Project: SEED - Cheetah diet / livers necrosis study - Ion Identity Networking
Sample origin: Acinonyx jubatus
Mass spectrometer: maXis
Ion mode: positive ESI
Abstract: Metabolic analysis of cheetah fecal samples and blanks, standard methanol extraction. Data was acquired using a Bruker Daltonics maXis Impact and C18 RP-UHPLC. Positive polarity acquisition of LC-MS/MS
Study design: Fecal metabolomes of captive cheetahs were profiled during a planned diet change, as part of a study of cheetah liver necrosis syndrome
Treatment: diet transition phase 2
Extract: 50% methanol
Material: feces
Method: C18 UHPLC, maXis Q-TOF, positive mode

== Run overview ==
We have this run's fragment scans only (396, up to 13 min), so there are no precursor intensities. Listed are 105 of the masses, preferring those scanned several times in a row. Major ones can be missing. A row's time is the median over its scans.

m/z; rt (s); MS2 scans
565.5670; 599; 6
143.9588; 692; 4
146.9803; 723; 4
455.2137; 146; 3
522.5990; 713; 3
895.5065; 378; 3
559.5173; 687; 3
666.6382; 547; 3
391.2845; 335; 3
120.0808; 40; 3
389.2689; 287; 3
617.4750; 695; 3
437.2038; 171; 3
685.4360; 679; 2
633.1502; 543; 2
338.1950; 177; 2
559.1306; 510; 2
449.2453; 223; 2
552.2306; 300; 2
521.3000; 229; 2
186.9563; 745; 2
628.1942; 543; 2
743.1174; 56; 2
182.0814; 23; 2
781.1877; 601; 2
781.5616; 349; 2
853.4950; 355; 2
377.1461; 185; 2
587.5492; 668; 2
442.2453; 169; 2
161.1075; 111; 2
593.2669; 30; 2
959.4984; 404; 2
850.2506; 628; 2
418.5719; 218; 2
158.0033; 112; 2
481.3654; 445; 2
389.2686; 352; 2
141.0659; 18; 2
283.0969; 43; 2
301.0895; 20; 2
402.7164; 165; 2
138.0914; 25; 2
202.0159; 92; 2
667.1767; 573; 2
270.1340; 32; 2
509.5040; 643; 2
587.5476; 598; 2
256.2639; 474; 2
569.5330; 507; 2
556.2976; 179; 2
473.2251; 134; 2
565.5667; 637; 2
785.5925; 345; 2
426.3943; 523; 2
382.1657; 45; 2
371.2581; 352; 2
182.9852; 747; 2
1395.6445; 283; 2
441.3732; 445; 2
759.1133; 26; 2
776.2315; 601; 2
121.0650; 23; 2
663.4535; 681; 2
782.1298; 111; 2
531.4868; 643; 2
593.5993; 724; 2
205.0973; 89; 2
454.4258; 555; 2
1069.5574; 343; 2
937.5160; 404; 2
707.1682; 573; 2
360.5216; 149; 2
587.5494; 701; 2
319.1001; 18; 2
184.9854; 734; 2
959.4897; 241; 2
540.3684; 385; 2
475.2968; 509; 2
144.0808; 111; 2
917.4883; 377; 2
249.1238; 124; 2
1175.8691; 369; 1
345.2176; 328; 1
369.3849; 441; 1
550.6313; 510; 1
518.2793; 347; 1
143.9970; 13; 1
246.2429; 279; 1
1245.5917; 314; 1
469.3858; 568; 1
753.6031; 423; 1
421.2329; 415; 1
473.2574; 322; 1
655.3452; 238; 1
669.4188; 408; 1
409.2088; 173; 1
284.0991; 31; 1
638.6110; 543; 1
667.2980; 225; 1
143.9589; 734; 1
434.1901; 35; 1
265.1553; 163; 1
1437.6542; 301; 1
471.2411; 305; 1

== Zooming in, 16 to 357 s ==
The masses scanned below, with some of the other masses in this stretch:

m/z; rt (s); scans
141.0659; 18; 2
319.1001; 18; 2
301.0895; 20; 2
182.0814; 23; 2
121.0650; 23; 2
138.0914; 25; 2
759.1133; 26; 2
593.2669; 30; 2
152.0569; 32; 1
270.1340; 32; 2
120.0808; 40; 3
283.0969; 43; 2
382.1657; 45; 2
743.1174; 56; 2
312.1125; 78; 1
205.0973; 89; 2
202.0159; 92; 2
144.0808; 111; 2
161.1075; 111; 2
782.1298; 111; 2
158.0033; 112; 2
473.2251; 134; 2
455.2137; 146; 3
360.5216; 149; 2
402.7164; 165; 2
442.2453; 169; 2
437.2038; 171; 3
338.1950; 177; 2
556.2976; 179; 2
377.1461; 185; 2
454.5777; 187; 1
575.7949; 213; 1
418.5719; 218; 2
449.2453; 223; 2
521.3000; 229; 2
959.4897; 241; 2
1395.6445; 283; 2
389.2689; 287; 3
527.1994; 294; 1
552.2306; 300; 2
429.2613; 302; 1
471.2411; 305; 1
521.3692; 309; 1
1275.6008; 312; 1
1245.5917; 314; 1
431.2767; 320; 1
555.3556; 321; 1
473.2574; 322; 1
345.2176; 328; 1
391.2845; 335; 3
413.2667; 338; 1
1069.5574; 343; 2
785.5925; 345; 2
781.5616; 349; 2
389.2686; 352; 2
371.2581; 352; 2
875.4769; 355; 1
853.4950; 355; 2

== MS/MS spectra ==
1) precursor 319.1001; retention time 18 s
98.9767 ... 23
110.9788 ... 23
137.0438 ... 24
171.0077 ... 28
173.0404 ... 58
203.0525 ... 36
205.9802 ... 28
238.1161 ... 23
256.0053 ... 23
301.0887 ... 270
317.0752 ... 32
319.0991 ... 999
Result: Best ion formula, uncertain: C11H20NaO9+. Estimated probability 0.83.
Peaks: 137.0438 C4H9O5+; 203.0525 C6H12NaO6+; 301.0887 C11H18NaO8+; 319.0991 C11H20NaO9+ (precursor)

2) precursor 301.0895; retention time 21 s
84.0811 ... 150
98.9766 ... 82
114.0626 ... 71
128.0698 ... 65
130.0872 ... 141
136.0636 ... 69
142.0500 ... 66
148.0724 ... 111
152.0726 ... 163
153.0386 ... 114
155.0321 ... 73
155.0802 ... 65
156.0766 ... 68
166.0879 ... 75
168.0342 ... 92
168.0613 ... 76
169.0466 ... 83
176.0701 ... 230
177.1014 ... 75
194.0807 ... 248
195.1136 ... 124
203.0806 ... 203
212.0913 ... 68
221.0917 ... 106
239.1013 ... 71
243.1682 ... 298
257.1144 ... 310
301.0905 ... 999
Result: Mass differences fit C5H8O4 to 169.0466, C6H10O4 to 155.0321. Small ions: 156.0766 C6H10N3O2+, 142.0500 C6H8NO3+, 84.0811 C5H10N+. Possible markers: 84.0811 (lysine or pipecolate immonium). Formula: undetermined. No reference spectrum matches.

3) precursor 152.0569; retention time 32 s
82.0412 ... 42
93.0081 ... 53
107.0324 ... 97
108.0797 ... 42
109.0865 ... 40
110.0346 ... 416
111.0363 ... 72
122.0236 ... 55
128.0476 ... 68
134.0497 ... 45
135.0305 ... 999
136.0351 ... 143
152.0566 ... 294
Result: Composition C5H6N5O+; not identified further. Estimated probability 0.98. Class: Imidazopyrimidines. A better scan would help confirm this.
Peaks: 93.0081 C4HN2O+; 110.0346 C4H4N3O+; 135.0305 C5H3N4O+; 152.0566 C5H6N5O+ (precursor)

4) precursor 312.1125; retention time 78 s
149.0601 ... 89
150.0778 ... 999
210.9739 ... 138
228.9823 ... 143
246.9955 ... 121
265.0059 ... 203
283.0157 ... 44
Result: Small ions: 150.0778 C6H8N5+. Ranked ion formulas (unconfirmed): C12H18N5O3S+, score 0.13. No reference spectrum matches.

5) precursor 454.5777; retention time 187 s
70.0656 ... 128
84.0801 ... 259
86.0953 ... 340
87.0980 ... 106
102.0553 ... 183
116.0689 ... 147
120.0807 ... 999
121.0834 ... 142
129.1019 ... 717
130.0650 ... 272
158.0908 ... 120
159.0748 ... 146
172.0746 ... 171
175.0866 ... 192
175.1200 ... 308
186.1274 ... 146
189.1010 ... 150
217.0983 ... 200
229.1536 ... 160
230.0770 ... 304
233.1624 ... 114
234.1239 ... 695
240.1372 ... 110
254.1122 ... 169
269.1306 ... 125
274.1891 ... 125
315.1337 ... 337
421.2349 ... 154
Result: Small ions: 130.0650 C9H8N+, 120.0807 C8H10N+, 102.0553 C4H8NO2+, 70.0656 C4H8N+. Possible markers: 130.0650 (indole methylene), 120.0807 (phenylalanine immonium). Formula: undetermined. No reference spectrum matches.

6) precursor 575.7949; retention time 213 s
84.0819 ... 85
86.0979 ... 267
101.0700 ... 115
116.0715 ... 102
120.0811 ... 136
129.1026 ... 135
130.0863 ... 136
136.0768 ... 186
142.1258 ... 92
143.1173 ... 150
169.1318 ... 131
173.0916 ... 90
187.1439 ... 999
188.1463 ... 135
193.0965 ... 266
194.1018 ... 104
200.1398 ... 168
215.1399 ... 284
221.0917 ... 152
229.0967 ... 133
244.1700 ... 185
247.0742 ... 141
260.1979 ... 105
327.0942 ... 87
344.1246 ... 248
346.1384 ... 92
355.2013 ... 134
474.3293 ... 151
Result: Small ions: 173.0916 C7H13N2O3+, 130.0863 C6H12NO2+, 129.1026 C6H13N2O+, 120.0811 C8H10N+. Formula: undetermined. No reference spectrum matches.

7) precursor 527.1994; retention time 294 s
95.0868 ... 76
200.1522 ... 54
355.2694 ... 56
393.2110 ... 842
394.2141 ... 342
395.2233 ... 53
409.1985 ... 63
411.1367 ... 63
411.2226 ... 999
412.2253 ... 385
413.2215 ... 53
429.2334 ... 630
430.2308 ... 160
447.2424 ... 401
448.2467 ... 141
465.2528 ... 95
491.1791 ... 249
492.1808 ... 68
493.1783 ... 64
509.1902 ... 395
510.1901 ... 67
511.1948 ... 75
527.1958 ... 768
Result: Mass differences fit H2O to 509.1902, 2 H2O to 491.1791, SO3 to 447.2424. Ranked ion formulas (unconfirmed): C23H35N4O6S2+, score 0.21. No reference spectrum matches.

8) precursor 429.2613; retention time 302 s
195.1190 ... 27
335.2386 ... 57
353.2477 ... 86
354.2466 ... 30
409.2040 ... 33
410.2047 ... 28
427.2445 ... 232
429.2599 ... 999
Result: Composition C24H38NaO5+; not identified further.

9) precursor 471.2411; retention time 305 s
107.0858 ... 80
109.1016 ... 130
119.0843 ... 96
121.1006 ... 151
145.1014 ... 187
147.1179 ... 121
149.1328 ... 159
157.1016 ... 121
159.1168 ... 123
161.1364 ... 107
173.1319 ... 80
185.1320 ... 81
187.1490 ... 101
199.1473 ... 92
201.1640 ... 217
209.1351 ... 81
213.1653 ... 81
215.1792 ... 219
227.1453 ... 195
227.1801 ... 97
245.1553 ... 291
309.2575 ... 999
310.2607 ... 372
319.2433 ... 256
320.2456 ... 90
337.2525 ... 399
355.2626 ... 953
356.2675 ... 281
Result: Likely formula C24H38O7S ([M+H]+, ion C24H39O7S+).

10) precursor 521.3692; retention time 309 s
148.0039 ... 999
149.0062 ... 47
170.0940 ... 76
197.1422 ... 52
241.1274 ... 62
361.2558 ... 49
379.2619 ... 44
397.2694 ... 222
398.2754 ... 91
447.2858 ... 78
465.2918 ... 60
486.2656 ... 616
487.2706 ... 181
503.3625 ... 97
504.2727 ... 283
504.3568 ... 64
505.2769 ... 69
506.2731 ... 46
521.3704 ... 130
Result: Likely formula C28H48N4O5 ([M+H]+, ion C28H49N4O5+). A better scan would help confirm this. Estimated probability 0.88.
Possible structures for C28H48N4O5 [M+H]+ (probability): 11% CCCCCCC(O)CC=CCCCCCCCC(=O)NCCC(=O)NC(Cc1cncn1C)C(=O)O (in silico); 89% none of these
Peaks: 397.2694 C21H37N2O5+; 447.2858 C25H39N2O5+; 521.3704 C28H49N4O5+ (precursor)

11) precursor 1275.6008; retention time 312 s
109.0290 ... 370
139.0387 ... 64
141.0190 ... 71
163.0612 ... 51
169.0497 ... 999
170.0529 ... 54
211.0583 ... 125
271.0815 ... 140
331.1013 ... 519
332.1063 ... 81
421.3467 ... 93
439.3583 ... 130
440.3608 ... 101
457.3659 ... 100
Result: [M+H]+ of C61H94O28; probably Soyasaponin Af, CC(=O)OCC1OC(OC2C(O)COC(OC3C(O)C(C)(C)CC4C5=CCC6C7(C)CCC(OC8OC(C(=O)O)C(O)C(O)C8OC8OC(CO)C(O)C(O)C8O)C(C)(CO)C7CCC6(C)C5(C)CCC43C)C2O)C(OC(C)=O)C(OC(C)=O)C1OC(C)=O or a near isomer. Estimated probability 0.78. Class: Organooxygen compounds.
Peaks: 109.0290 C6H5O2+; 139.0387 C7H7O3+; 141.0190 C6H5O4+; 169.0497 C8H9O4+; 271.0815 C12H15O7+; 421.3467 C30H45O+; 439.3583 C30H47O2+

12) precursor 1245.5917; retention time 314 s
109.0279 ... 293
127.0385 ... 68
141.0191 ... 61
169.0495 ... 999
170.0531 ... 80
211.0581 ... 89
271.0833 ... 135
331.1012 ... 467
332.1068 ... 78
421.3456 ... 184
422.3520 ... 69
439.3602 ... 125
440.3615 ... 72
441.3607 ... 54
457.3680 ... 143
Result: Tentatively Soyasaponin Ah, CC(=O)OCC1OC(OC2C(O)COC(OC3C(O)C(C)(C)CC4C5=CCC6C7(C)CCC(OC8OC(C(=O)O)C(O)C(O)C8OC8OCC(O)C(O)C8O)C(C)(CO)C7CCC6(C)C5(C)CCC43C)C2O)C(OC(C)=O)C(OC(C)=O)C1OC(C)=O or a related isomer (C60H92O27, [M+H]+). Estimated probability 0.69. Class: Prenol lipids.
Peaks: 109.0279 C6H5O2+; 127.0385 C6H7O3+; 141.0191 C6H5O4+; 169.0495 C8H9O4+; 421.3456 C30H45O+; 457.3680 C30H49O3+

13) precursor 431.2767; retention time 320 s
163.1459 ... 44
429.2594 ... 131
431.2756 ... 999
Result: Best ion formula, uncertain: C24H40NaO5+. A better scan would help confirm this.

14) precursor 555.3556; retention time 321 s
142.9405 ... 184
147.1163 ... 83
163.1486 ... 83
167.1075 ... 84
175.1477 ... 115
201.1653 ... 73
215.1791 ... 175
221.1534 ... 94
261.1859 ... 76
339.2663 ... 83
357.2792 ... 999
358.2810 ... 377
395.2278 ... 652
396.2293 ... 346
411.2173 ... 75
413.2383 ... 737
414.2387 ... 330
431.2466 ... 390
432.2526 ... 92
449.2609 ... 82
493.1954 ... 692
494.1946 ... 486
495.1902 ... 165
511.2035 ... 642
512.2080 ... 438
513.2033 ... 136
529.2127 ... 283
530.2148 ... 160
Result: Tentatively CC(CCC(=O)O)C1CCC2C3CCC4CC(OC5OC(CO)C(O)C(O)C5O)CCC4(C)C3CC(O)C12C or a related isomer (C30H50O9, [M+H]+). Much of the strong signal is not assigned to this ion.

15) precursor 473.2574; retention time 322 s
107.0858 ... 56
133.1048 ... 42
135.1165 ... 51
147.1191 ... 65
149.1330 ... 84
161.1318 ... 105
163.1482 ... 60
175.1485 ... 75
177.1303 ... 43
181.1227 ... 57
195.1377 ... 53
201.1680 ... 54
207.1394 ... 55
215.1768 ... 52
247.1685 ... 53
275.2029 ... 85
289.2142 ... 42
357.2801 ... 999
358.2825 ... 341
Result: Composition C24H41O7S+; not identified further.

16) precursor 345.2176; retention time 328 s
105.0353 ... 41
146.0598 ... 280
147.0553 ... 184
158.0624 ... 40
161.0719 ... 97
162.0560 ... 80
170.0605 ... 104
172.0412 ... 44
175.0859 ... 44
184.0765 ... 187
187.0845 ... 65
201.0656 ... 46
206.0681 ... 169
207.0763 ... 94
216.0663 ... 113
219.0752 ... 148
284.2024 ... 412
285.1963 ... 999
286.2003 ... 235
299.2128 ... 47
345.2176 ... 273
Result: Likely formula C20H28N2O3 ([M+H]+, ion C20H29N2O3+). Estimated probability 0.85.
Peaks: 146.0598 C9H8NO+; 147.0553 C8H7N2O+; 161.0719 C9H9N2O+; 162.0560 C9H8NO2+; 170.0605 C11H8NO+; 175.0859 C10H11N2O+; 184.0765 C12H10NO+; 201.0656 C11H9N2O2+; 206.0681 C10H10N2O3+•; 207.0763 C10H11N2O3+; 216.0663 C12H10NO3+; 285.1963 C18H25N2O+; 299.2128 C19H27N2O+; 345.2176 C20H29N2O3+ (precursor)

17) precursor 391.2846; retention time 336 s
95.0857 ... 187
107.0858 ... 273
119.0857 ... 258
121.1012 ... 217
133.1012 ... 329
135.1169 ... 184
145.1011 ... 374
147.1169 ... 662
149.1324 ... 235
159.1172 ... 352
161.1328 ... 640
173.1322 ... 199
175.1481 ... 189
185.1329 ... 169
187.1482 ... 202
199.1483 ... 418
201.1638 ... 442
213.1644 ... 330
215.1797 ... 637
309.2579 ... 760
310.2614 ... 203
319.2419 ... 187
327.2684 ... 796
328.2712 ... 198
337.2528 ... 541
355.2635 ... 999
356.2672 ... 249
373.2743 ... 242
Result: Level 2: 12-Ketolithocholic acid | C24H38O4 | [M+H]+ | CC(CCC(=O)O)C1CCC2C3CCC4CC(O)CCC4(C)C3CC(=O)C12C. Class: Lipids and lipid-like molecules > Steroids and steroid derivatives.
Peaks: 95.0857 C7H11+; 107.0858 C8H11+; 119.0857 C9H11+; 121.1012 C9H13+; 133.1012 C10H13+; 135.1169 C10H15+; 145.1011 C11H13+; 147.1169 C11H15+; 149.1324 C11H17+; 159.1172 C12H15+; 161.1328 C12H17+; 173.1322 C13H17+; 175.1481 C13H19+; 185.1329 C14H17+; 187.1482 C14H19+; 199.1483 C15H19+; 201.1638 C15H21+; 213.1644 C16H21+; 215.1797 C16H23+; 309.2579 C23H33+; 319.2419 C24H31+; 327.2684 C23H35O+; 337.2528 C24H33O+; 355.2635 C24H35O2+; 373.2743 C24H37O3+

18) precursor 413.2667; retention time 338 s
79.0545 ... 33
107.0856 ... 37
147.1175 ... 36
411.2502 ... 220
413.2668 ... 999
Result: Comes out with scan 17, and together they fit one molecule, C24H38O4, as [M+H]+ there and [M+Na]+ here. The ion is then C24H38NaO4+.

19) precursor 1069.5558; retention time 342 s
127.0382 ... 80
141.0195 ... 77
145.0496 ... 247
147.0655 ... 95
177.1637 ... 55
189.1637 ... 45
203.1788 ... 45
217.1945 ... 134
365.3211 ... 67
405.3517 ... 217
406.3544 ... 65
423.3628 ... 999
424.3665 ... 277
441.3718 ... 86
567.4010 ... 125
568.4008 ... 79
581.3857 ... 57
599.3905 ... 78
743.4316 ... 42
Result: [M+H]+ of C54H84O21; probably Soyasaponin bg, CC1=C(O)C(=O)CC(OC2CC(C)(C)CC3C4=CCC5C6(C)CCC(OC7OC(C(=O)O)C(O)C(O)C7OC7OC(CO)C(O)C(O)C7OC7OC(C)C(O)C(O)C7O)C(C)(CO)C6CCC5(C)C4(C)CCC23C)O1 or a near isomer. Estimated probability 0.72.
Peaks: 127.0382 C6H7O3+; 145.0496 C6H9O4+; 147.0655 C6H11O4+; 177.1637 C13H21+; 189.1637 C14H21+; 203.1788 C15H23+; 217.1945 C16H25+; 365.3211 C27H41+; 405.3517 C30H45+; 423.3628 C30H47O+; 441.3718 C30H49O2+

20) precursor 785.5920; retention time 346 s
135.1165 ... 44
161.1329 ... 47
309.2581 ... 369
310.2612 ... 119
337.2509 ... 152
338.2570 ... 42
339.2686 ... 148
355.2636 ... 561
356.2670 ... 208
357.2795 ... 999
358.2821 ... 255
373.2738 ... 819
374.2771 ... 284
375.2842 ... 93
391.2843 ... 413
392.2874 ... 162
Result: Best ion formula, uncertain: C48H81O8+. Estimated probability 0.58.
Peaks: 135.1165 C10H15+; 161.1329 C12H17+; 309.2581 C23H33+; 339.2686 C24H35O+; 355.2636 C24H35O2+; 357.2795 C24H37O2+; 373.2738 C24H37O3+; 391.2843 C24H39O4+

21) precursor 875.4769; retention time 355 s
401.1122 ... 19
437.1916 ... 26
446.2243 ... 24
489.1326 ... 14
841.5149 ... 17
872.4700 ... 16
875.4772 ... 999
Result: Best ion formula, uncertain: C45H72NaO15+. A better scan would help confirm this.

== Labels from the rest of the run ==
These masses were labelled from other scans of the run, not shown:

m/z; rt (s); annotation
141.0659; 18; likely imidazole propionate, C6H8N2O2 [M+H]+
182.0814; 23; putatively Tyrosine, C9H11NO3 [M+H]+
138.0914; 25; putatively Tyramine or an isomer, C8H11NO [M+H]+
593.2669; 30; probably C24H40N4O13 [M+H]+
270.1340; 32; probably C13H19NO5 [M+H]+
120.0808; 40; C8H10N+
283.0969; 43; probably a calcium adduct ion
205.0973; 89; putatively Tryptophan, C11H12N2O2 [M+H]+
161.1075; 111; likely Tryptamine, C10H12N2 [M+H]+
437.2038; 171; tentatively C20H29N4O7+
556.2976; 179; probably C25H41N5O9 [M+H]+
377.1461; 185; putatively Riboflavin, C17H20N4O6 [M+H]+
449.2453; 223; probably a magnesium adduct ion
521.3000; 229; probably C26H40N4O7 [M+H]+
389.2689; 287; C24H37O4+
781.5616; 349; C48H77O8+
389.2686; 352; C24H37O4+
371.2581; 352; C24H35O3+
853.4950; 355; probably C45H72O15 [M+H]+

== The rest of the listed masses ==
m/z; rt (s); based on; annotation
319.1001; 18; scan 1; tentatively C11H20NaO9+
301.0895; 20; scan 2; no label
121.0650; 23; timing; probably [M+H-NH3]+ of the molecule that gives 138.0914 (putatively Tyramine or an isomer)
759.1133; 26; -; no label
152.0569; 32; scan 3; probably C5H6N5O+
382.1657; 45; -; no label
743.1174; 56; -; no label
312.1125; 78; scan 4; no label
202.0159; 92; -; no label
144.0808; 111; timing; probably [M+H-NH3]+ of the molecule that gives 161.1075 (likely Tryptamine)
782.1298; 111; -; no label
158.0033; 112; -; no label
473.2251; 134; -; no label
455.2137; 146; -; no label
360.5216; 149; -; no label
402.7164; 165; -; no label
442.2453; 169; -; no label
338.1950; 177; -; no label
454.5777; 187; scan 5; no label
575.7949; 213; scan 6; no label
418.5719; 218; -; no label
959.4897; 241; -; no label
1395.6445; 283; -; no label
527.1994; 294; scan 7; no label
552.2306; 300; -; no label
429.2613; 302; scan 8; probably C24H38NaO5+
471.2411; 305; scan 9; probably C24H38O7S [M+H]+
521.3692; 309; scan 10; probably C28H48N4O5 [M+H]+
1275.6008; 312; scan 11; likely Soyasaponin Af or an isomer, C61H94O28 [M+H]+
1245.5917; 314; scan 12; tentatively Soyasaponin Ah or an isomer, C60H92O27 [M+H]+
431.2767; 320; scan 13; tentatively C24H40NaO5+
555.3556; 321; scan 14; tentatively CC(CCC(=O)O)C1CCC2C3CCC4CC(OC5OC(CO)C(O)C(O)C5O)CCC4(C)C3CC(O)C12C or an isomer, C30H50O9 [M+H]+ (the spectrum may be mixed)
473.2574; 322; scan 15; probably C24H41O7S+
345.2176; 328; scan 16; probably C20H28N2O3 [M+H]+
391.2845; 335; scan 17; putatively 12-Ketolithocholic acid, C24H38O4 [M+H]+
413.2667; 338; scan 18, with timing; probably [M+Na]+ of the molecule that gives 391.2845 (putatively 12-Ketolithocholic acid)
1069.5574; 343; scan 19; likely Soyasaponin bg or an isomer, C54H84O21 [M+H]+
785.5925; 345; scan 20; tentatively C48H81O8+
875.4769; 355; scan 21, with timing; probably [M+Na]+ of the molecule that gives 853.4950 (C45H72O15)

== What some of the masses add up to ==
- At 25 s, 2 masses probably come from one molecule, putatively Tyramine or an isomer (C8H11NO): 138.0914 [M+H]+ and 121.0650 [M+H-NH3]+.
- At 111 s, 2 masses probably come from one molecule, likely Tryptamine (C10H12N2): 161.1075 [M+H]+ and 144.0808 [M+H-NH3]+.
- At 335 s, 2 masses probably come from one molecule, putatively 12-Ketolithocholic acid (C24H38O4): 391.2845 [M+H]+ and 413.2667 [M+Na]+.
- At 355 s, 2 masses probably come from one molecule, C45H72O15: 853.4950 [M+H]+ and 875.4769 [M+Na]+.